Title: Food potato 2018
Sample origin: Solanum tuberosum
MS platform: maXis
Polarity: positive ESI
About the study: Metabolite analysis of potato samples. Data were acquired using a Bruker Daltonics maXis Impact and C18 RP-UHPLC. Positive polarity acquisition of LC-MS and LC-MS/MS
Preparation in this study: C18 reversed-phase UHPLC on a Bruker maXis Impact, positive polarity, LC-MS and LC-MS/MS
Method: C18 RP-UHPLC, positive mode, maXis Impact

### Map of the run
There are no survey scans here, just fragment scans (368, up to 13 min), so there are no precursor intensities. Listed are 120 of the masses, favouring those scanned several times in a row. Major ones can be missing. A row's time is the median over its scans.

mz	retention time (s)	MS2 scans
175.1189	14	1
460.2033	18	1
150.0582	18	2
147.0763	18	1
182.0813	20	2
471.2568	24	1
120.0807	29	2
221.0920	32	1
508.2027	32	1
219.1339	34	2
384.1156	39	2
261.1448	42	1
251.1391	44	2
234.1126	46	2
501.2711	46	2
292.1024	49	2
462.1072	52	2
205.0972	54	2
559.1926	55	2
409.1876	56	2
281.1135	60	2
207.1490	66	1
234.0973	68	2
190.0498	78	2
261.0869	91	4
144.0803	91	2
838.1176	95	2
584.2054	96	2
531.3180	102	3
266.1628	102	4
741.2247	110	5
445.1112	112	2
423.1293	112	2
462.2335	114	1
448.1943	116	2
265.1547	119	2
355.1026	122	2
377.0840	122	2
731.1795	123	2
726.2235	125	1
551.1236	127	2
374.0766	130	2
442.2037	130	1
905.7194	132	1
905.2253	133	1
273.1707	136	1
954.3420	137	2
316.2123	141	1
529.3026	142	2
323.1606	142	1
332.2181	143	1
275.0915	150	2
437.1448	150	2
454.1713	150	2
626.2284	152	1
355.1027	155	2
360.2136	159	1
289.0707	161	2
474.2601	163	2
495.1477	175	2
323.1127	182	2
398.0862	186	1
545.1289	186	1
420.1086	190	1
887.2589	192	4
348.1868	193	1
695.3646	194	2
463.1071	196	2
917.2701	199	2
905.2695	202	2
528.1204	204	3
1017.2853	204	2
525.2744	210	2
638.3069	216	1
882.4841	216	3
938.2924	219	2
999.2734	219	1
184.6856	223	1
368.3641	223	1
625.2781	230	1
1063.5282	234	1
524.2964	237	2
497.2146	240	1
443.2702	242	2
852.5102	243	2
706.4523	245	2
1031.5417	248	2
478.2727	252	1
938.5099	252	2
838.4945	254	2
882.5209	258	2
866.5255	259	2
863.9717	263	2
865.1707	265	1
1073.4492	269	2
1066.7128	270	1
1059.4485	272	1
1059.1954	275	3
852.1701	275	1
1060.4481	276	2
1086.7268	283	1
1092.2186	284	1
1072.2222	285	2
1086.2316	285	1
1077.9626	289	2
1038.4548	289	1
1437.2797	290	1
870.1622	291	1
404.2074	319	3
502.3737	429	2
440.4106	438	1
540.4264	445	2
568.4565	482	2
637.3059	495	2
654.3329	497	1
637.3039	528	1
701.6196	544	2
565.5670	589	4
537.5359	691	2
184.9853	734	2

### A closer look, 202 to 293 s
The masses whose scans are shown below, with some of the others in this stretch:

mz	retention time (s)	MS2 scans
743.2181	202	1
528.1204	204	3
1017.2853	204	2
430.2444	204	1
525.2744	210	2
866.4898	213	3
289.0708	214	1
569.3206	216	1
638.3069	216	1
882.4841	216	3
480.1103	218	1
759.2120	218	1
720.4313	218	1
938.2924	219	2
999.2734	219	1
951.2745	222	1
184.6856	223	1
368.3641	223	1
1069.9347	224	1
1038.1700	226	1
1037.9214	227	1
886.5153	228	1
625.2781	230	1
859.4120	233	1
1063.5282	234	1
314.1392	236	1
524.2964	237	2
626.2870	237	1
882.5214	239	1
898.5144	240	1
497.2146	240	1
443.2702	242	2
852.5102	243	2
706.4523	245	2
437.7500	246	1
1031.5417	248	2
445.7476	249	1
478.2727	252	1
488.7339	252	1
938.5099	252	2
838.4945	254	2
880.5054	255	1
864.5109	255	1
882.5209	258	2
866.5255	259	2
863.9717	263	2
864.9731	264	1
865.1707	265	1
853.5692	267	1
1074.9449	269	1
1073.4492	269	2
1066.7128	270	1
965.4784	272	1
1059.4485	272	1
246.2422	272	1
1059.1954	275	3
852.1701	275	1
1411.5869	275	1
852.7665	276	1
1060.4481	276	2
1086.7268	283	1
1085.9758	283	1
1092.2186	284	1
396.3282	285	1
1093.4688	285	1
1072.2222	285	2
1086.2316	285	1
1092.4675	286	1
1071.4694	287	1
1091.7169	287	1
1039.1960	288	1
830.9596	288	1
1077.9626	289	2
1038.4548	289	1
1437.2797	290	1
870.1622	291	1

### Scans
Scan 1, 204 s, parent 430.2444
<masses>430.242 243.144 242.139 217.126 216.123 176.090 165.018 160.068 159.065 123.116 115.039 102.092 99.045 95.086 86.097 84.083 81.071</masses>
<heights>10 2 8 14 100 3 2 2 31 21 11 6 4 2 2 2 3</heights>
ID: [M+H]+ of C21H35NO8, probably COC(=O)CCC(=O)OCCN1C(C)(C)CC(OC(=O)CCC(=O)OC)CC1(C)C. Likely class: Carboxylic acids and derivatives.
Annotated peaks:
430.242 = C21H36NO8+ precursor
242.139 = C12H20NO4+
216.123 = C10H18NO4+
159.065 = C7H11O4+ (*CCOC(=O)CCC(=O)OC)
123.116 = C9H15+
115.039 = C5H7O3+ (*C(=O)CCC(=O)OC)
102.092 = C5H12NO+
Chance of each structure for C21H35NO8 [M+H]+:
COC(=O)CCC(=O)OCCN1C(C)(C)CC(OC(=O)CCC(=O)OC)CC1(C)C 0.78
other 0.22

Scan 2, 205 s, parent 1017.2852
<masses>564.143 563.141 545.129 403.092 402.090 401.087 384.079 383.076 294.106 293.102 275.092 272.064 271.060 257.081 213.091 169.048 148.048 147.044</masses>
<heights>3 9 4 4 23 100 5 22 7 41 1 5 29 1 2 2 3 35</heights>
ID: Tentative composition C47H53O25+.
Annotated peaks:
563.141 = C26H27O14+
401.087 = C20H17O9+
383.076 = C20H15O8+
293.102 = C15H17O6+
271.060 = C15H11O5+
147.044 = C9H7O2+

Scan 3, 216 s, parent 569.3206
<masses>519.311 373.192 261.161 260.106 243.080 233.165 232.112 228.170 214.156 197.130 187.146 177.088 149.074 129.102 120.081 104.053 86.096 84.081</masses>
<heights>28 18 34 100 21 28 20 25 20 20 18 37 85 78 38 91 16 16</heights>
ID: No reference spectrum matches. No formula scored well. Low-mass fragments fit 129.102 C6H13N2O+, 120.081 C8H10N+, 86.096 C5H12N+, 84.081 C5H10N+. Possible markers: 120.081 (phenylalanine immonium), 86.096 (leucine or isoleucine immonium), 84.081 (lysine or pipecolate immonium).

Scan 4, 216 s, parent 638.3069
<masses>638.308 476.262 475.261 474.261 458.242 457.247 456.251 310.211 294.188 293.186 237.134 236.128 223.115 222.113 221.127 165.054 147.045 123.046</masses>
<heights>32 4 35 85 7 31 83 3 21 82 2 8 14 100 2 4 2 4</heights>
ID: Tentatively O=C(CCc1ccc(O)c(O)c1)NCCCCN(CCCNC(=O)CCc1ccc(O)c(O)c1)C(=O)CCc1ccc(O)c(O)c1 (C34H43N3O9, [M+H]+). Likely class: Phenols.
Annotated peaks:
638.308 = C34H44N3O9+ precursor
475.261 = C32H33N3O+•
458.242 = C28H32N3O3+
457.247 = C29H33N2O3+
293.186 = C16H25N2O3+
236.128 = C13H18NO3+
222.113 = C12H16NO3+
Chance of each structure for C34H43N3O9 [M+H]+:
O=C(CCc1ccc(O)c(O)c1)NCCCCN(CCCNC(=O)CCc1ccc(O)c(O)c1)C(=O)CCc1ccc(O)c(O)c1 0.59
other 0.41

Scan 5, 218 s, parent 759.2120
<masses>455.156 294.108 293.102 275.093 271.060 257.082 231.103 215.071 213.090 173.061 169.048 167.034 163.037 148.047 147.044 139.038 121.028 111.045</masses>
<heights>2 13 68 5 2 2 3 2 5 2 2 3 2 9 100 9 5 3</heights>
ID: Tentative composition C36H39O18+.
Annotated peaks:
293.102 = C15H17O6+
213.090 = C14H13O2+
147.044 = C9H7O2+
139.038 = C7H7O3+
121.028 = C7H5O2+

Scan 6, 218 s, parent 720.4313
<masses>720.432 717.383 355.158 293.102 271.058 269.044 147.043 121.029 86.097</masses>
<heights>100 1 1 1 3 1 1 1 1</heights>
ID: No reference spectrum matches. Candidate ion formulas, none certain: C37H63NNaO11+ 0.14. Low-mass fragments fit 86.097 C5H12N+. Possible markers: 86.097 (leucine or isoleucine immonium).

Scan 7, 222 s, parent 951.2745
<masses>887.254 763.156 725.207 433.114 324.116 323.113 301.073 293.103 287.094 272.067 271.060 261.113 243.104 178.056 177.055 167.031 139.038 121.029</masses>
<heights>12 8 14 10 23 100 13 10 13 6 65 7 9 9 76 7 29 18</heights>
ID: Tentative composition C43H51O24+. Another ion of the same compound would help confirm this.
Annotated peaks:
763.156 = C30H35O23+
725.207 = C36H37O16+
433.114 = C21H21O10+
323.113 = C16H19O7+
271.060 = C15H11O5+
261.113 = C15H17O4+
177.055 = C10H9O3+
139.038 = C7H7O3+
121.029 = C7H5O2+

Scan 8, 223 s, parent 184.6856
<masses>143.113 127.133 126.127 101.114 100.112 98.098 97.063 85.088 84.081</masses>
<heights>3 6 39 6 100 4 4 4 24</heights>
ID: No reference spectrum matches. No formula scored well.

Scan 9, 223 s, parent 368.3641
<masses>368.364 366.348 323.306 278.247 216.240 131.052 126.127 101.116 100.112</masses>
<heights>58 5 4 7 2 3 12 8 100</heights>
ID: Likely formula C22H45N3O ([M+H]+, ion C22H46N3O+).
Annotated peaks:
368.364 = C22H46N3O+ precursor
126.127 = C8H16N+
100.112 = C6H14N+
Chance of each structure for C22H45N3O [M+H]+:
C=CCCCCCCCC(=O)N(CCCCN(C)C)CCCCN(C)C (in silico) 0.20
other 0.80

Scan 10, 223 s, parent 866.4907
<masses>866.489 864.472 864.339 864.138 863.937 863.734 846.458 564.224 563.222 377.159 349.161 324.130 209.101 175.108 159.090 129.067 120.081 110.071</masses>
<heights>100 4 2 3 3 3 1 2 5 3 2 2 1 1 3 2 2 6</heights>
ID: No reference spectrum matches. No formula scored well. Low-mass fragments fit 120.081 C8H10N+, 110.071 C5H8N3+. Possible markers: 120.081 (phenylalanine immonium), 110.071 (histidine immonium).

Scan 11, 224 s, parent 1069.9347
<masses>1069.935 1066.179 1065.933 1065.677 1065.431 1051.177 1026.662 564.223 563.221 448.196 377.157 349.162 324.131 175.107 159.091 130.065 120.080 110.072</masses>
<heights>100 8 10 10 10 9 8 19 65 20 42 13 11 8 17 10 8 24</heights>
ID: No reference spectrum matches. No formula scored well. Low-mass fragments fit 159.091 C10H11N2+, 130.065 C9H8N+, 120.080 C8H10N+. Possible markers: 159.091 (tryptophan immonium).

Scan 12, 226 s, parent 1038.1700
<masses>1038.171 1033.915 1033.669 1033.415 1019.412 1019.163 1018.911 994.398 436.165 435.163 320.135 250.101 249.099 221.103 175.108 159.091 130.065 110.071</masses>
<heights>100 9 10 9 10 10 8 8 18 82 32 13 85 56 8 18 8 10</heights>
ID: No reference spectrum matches. No formula scored well. Low-mass fragments fit 159.091 C10H11N2+, 130.065 C9H8N+, 110.071 C5H8N3+. Possible markers: 159.091 (tryptophan immonium).

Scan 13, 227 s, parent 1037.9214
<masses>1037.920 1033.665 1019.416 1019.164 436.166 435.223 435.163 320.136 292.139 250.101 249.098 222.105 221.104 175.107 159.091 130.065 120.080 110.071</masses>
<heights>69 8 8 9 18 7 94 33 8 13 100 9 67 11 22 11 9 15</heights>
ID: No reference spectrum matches. No formula scored well. Low-mass fragments fit 159.091 C10H11N2+, 130.065 C9H8N+, 120.080 C8H10N+. Possible markers: 159.091 (tryptophan immonium).

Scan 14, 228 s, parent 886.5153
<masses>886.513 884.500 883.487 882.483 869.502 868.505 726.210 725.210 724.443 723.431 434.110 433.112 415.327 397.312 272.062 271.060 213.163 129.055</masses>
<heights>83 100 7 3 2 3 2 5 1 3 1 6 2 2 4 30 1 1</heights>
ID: Tentative composition C45H76NO16+. The call may need more than this one scan.

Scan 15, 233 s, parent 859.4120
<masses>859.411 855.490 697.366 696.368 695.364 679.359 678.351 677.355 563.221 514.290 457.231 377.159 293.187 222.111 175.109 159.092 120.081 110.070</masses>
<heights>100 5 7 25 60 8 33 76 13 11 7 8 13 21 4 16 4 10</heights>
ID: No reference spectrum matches. No formula scored well. Low-mass fragments fit 159.092 C10H11N2+, 120.081 C8H10N+. Possible markers: 159.092 (tryptophan immonium).

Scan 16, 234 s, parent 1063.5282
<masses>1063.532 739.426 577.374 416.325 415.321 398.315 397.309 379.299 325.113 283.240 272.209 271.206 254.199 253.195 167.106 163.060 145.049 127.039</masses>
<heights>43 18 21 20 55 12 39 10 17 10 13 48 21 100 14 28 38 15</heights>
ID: [M+H-H2O]+ of C51H84O24; a weak lead is CC(CCC1(O)OC2CC3C4CC=C5CC(OC6OC(CO)C(OC7OC(CO)C(O)C(O)C7OC7OC(CO)C(O)C(O)C7O)C(O)C6O)CCC5(C)C4CCC3(C)C2C1C)COC1OC(CO)C(O)C(O)C1O or something close to it. Likely class: Steroids and steroid derivatives.
Annotated peaks:
1063.532 = C51H83O23+ precursor
739.426 = C39H63O13+
415.321 = C27H43O3+
397.309 = C27H41O2+
379.299 = C27H39O+
325.113 = C12H21O10+
283.240 = C21H31+
271.206 = C19H27O+
253.195 = C19H25+
167.106 = C10H15O2+
163.060 = C6H11O5+
145.049 = C6H9O4+
127.039 = C6H7O3+

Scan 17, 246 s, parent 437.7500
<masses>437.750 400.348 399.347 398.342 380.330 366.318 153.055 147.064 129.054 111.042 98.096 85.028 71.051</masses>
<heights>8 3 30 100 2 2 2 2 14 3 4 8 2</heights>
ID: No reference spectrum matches. No formula scored well. Low-mass fragments fit 129.054 C6H9O3+, 85.028 C4H5O2+.

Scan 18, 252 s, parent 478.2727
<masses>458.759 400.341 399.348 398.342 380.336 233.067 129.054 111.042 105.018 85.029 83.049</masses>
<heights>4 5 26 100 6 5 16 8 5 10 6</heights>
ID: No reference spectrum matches. No formula scored well. Low-mass fragments fit 85.029 C4H5O2+, 83.049 C5H7O+.

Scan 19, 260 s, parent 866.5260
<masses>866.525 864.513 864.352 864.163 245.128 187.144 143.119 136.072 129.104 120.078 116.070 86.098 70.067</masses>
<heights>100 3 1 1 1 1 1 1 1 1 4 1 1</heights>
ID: Tentative composition C46H76NO14+. A better scan would help confirm this.

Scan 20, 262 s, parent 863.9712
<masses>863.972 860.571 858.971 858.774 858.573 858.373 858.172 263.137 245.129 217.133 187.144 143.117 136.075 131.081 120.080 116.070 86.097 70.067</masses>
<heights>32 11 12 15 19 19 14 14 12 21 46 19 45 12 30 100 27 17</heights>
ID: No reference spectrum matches. No formula scored well. Low-mass fragments fit 136.075 C8H10NO+, 131.081 C5H11N2O2+, 120.080 C8H10N+, 116.070 C5H10NO2+, 86.097 C5H12N+. Possible markers: 136.075 (tyrosine immonium), 120.080 (phenylalanine immonium), 86.097 (leucine or isoleucine immonium).

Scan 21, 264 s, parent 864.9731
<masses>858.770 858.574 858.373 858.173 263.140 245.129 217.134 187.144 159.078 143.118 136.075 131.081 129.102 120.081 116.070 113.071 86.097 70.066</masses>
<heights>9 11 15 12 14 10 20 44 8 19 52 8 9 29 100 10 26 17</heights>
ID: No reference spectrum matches. No formula scored well. Low-mass fragments fit 143.118 C7H15N2O+, 131.081 C5H11N2O2+, 129.102 C6H13N2O+, 120.081 C8H10N+, 116.070 C5H10NO2+, 113.071 C5H9N2O+, 86.097 C5H12N+. Possible markers: 120.081 (phenylalanine immonium), 86.097 (leucine or isoleucine immonium).

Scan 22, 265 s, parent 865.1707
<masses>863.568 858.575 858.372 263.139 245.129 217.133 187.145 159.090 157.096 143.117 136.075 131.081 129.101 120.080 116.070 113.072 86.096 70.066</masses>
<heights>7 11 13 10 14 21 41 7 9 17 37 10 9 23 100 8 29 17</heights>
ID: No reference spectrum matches. No formula scored well. Low-mass fragments fit 120.080 C8H10N+, 116.070 C5H10NO2+, 86.096 C5H12N+, 70.066 C4H8N+. Possible markers: 120.080 (phenylalanine immonium), 86.096 (leucine or isoleucine immonium), 70.066 (proline immonium).

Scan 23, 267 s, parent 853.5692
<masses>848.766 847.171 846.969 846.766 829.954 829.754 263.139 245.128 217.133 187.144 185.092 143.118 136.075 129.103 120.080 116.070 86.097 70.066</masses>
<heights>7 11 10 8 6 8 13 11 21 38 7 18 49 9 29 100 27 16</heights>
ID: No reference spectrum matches. No formula scored well. Low-mass fragments fit 143.118 C7H15N2O+, 136.075 C8H10NO+, 120.080 C8H10N+, 116.070 C5H10NO2+, 86.097 C5H12N+. Possible markers: 136.075 (tyrosine immonium), 120.080 (phenylalanine immonium), 86.097 (leucine or isoleucine immonium).

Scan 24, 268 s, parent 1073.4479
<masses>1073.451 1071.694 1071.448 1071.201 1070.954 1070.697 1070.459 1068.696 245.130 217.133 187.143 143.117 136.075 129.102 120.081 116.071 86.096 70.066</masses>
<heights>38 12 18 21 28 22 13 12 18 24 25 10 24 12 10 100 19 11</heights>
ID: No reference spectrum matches. No formula scored well. Low-mass fragments fit 129.102 C6H13N2O+, 120.081 C8H10N+, 116.071 C5H10NO2+, 86.096 C5H12N+. Possible markers: 86.096 (leucine or isoleucine immonium).

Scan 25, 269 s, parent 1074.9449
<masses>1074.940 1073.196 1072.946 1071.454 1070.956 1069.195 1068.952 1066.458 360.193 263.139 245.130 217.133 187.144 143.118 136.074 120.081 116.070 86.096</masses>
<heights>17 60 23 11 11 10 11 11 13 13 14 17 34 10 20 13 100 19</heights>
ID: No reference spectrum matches. No formula scored well. Low-mass fragments fit 143.118 C7H15N2O+, 120.081 C8H10N+, 116.070 C5H10NO2+, 86.096 C5H12N+. Possible markers: 86.096 (leucine or isoleucine immonium).

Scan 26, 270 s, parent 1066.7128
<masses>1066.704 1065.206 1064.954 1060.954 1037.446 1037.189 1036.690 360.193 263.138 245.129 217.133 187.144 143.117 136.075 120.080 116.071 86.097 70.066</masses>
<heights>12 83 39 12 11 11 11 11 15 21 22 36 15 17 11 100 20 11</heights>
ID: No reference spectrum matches. No formula scored well. Low-mass fragments fit 120.080 C8H10N+, 116.071 C5H10NO2+, 86.097 C5H12N+. Possible markers: 86.097 (leucine or isoleucine immonium).

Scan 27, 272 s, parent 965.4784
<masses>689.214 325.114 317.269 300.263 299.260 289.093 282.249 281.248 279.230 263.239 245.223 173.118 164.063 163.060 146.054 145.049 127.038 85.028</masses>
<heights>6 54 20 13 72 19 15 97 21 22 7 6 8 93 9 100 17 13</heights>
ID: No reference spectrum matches. No formula scored well. Low-mass fragments fit 85.028 C4H5O2+.

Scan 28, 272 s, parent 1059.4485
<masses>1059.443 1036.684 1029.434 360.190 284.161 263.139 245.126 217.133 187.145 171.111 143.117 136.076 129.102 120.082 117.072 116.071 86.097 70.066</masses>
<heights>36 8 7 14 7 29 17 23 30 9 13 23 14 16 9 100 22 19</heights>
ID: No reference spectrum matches. No formula scored well. Low-mass fragments fit 136.076 C8H10NO+, 129.102 C6H13N2O+, 116.071 C5H10NO2+, 86.097 C5H12N+, 70.066 C4H8N+. Possible markers: 136.076 (tyrosine immonium), 86.097 (leucine or isoleucine immonium), 70.066 (proline immonium).

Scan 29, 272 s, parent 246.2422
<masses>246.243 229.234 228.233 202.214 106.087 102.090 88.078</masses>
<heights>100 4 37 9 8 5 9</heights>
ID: Composition C14H32NO2+; not identified further. A better scan would help confirm this.
Annotated peaks:
246.243 = C14H32NO2+ precursor
228.233 = C14H30NO+

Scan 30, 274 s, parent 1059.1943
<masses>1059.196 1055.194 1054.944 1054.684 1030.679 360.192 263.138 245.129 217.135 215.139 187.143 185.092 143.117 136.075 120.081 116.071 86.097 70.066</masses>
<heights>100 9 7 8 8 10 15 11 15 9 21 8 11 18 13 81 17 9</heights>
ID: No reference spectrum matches. No formula scored well. Low-mass fragments fit 120.081 C8H10N+, 116.071 C5H10NO2+. Possible markers: 120.081 (phenylalanine immonium).

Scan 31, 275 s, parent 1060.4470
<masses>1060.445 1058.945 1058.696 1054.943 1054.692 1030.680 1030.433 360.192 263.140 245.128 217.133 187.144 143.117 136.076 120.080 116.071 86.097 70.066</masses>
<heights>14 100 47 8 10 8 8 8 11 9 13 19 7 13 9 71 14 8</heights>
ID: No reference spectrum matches. No formula scored well. Low-mass fragments fit 136.076 C8H10NO+, 120.080 C8H10N+, 116.071 C5H10NO2+, 86.097 C5H12N+.

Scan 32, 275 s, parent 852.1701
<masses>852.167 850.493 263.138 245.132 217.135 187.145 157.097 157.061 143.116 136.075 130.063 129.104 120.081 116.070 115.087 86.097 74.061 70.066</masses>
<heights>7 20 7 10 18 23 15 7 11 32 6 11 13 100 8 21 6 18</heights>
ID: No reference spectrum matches. No formula scored well. Low-mass fragments fit 157.097 C7H13N2O2+, 157.061 C6H9N2O3+, 120.081 C8H10N+, 116.070 C5H10NO2+, 115.087 C5H11N2O+, 74.061 C3H8NO+, 70.066 C4H8N+. Possible markers: 70.066 (proline immonium).

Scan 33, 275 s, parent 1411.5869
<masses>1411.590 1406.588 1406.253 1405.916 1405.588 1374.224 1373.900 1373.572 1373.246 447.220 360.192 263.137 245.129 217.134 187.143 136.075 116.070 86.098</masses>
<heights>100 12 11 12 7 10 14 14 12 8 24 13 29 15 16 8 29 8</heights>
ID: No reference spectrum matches. No formula scored well. Low-mass fragments fit 136.075 C8H10NO+, 116.070 C5H10NO2+. Possible markers: 136.075 (tyrosine immonium).

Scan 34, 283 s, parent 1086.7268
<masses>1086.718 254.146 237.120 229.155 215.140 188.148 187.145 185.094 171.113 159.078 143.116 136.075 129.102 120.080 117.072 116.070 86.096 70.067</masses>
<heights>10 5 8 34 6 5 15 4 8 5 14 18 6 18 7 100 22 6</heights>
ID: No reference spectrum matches. No formula scored well. Low-mass fragments fit 129.102 C6H13N2O+, 120.080 C8H10N+, 116.070 C5H10NO2+, 86.096 C5H12N+. Possible markers: 120.080 (phenylalanine immonium), 86.096 (leucine or isoleucine immonium).

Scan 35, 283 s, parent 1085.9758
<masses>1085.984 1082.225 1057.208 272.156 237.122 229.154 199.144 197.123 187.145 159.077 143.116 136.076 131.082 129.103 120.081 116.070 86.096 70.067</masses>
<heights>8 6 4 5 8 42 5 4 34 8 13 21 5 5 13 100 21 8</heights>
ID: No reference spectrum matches. No formula scored well. Low-mass fragments fit 120.081 C8H10N+, 116.070 C5H10NO2+, 86.096 C5H12N+. Possible markers: 86.096 (leucine or isoleucine immonium).

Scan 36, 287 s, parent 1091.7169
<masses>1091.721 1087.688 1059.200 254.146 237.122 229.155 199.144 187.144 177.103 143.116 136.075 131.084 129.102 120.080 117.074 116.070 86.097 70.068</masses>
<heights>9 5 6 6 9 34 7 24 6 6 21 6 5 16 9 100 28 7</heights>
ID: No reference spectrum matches. No formula scored well. Low-mass fragments fit 120.080 C8H10N+, 116.070 C5H10NO2+, 86.097 C5H12N+. Possible markers: 120.080 (phenylalanine immonium), 86.097 (leucine or isoleucine immonium).

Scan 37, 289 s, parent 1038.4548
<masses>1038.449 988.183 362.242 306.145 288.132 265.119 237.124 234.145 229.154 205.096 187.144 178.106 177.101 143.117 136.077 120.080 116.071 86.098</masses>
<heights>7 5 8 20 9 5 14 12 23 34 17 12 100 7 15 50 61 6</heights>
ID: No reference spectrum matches. No formula scored well. Low-mass fragments fit 120.080 C8H10N+, 116.071 C5H10NO2+. Possible markers: 120.080 (phenylalanine immonium).

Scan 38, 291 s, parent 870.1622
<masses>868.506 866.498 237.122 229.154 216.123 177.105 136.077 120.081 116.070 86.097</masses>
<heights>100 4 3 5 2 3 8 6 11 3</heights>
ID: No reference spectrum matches. No formula scored well. Low-mass fragments fit 120.081 C8H10N+, 116.070 C5H10NO2+.

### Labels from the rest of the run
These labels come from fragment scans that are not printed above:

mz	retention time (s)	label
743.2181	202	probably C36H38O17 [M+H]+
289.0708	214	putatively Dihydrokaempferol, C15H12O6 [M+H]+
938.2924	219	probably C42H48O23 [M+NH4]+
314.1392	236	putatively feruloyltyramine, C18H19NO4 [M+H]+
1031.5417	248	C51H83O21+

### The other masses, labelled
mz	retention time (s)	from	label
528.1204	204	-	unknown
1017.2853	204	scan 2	tentatively C47H53O25+
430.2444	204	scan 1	likely COC(=O)CCC(=O)OCCN1C(C)(C)CC(OC(=O)CCC(=O)OC)CC1(C)C, C21H35NO8 [M+H]+, usually a lab contaminant
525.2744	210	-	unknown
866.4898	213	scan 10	unknown
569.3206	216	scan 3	unknown
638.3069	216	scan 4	tentatively O=C(CCc1ccc(O)c(O)c1)NCCCCN(CCCNC(=O)CCc1ccc(O)c(O)c1)C(=O)CCc1ccc(O)c(O)c1, C34H43N3O9 [M+H]+
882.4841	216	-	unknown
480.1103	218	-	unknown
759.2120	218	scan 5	tentatively C36H39O18+
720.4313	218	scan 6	unknown
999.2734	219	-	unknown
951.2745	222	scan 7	tentatively C43H51O24+
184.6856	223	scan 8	unknown
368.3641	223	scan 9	probably C22H45N3O [M+H]+
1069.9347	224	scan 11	unknown
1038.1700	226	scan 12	unknown
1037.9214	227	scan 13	unknown
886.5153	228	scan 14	tentatively C45H76NO16+
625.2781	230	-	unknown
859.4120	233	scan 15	unknown
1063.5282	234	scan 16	tentatively CC(CCC1(O)OC2CC3C4CC=C5CC(OC6OC(CO)C(OC7OC(CO)C(O)C(O)C7OC7OC(CO)C(O)C(O)C7O)C(O)C6O)CCC5(C)C4CCC3(C)C2C1C)COC1OC(CO)C(O)C(O)C1O or an isomer, C51H84O24 [M+H-H2O]+
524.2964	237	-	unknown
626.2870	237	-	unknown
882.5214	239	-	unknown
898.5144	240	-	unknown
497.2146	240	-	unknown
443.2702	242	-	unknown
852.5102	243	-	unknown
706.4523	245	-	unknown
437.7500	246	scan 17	unknown
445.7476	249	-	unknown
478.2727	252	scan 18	unknown
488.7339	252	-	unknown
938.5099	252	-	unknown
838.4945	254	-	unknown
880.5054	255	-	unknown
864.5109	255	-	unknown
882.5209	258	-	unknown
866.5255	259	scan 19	tentatively C46H76NO14+
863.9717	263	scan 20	unknown
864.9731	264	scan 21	unknown
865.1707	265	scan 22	unknown
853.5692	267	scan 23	unknown
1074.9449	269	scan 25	unknown
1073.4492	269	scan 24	unknown
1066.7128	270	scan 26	unknown
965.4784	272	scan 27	unknown
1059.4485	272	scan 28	unknown
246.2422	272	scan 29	probably C14H32NO2+
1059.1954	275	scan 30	unknown
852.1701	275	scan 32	unknown
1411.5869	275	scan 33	unknown
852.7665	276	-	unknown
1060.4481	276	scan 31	unknown
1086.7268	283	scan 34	unknown
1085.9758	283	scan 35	unknown
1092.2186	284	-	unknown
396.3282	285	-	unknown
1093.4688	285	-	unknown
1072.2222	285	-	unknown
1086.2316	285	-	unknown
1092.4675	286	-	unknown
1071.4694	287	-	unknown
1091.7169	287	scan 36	unknown
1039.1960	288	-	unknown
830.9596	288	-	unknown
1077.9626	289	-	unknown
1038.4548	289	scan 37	unknown
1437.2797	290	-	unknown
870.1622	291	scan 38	unknown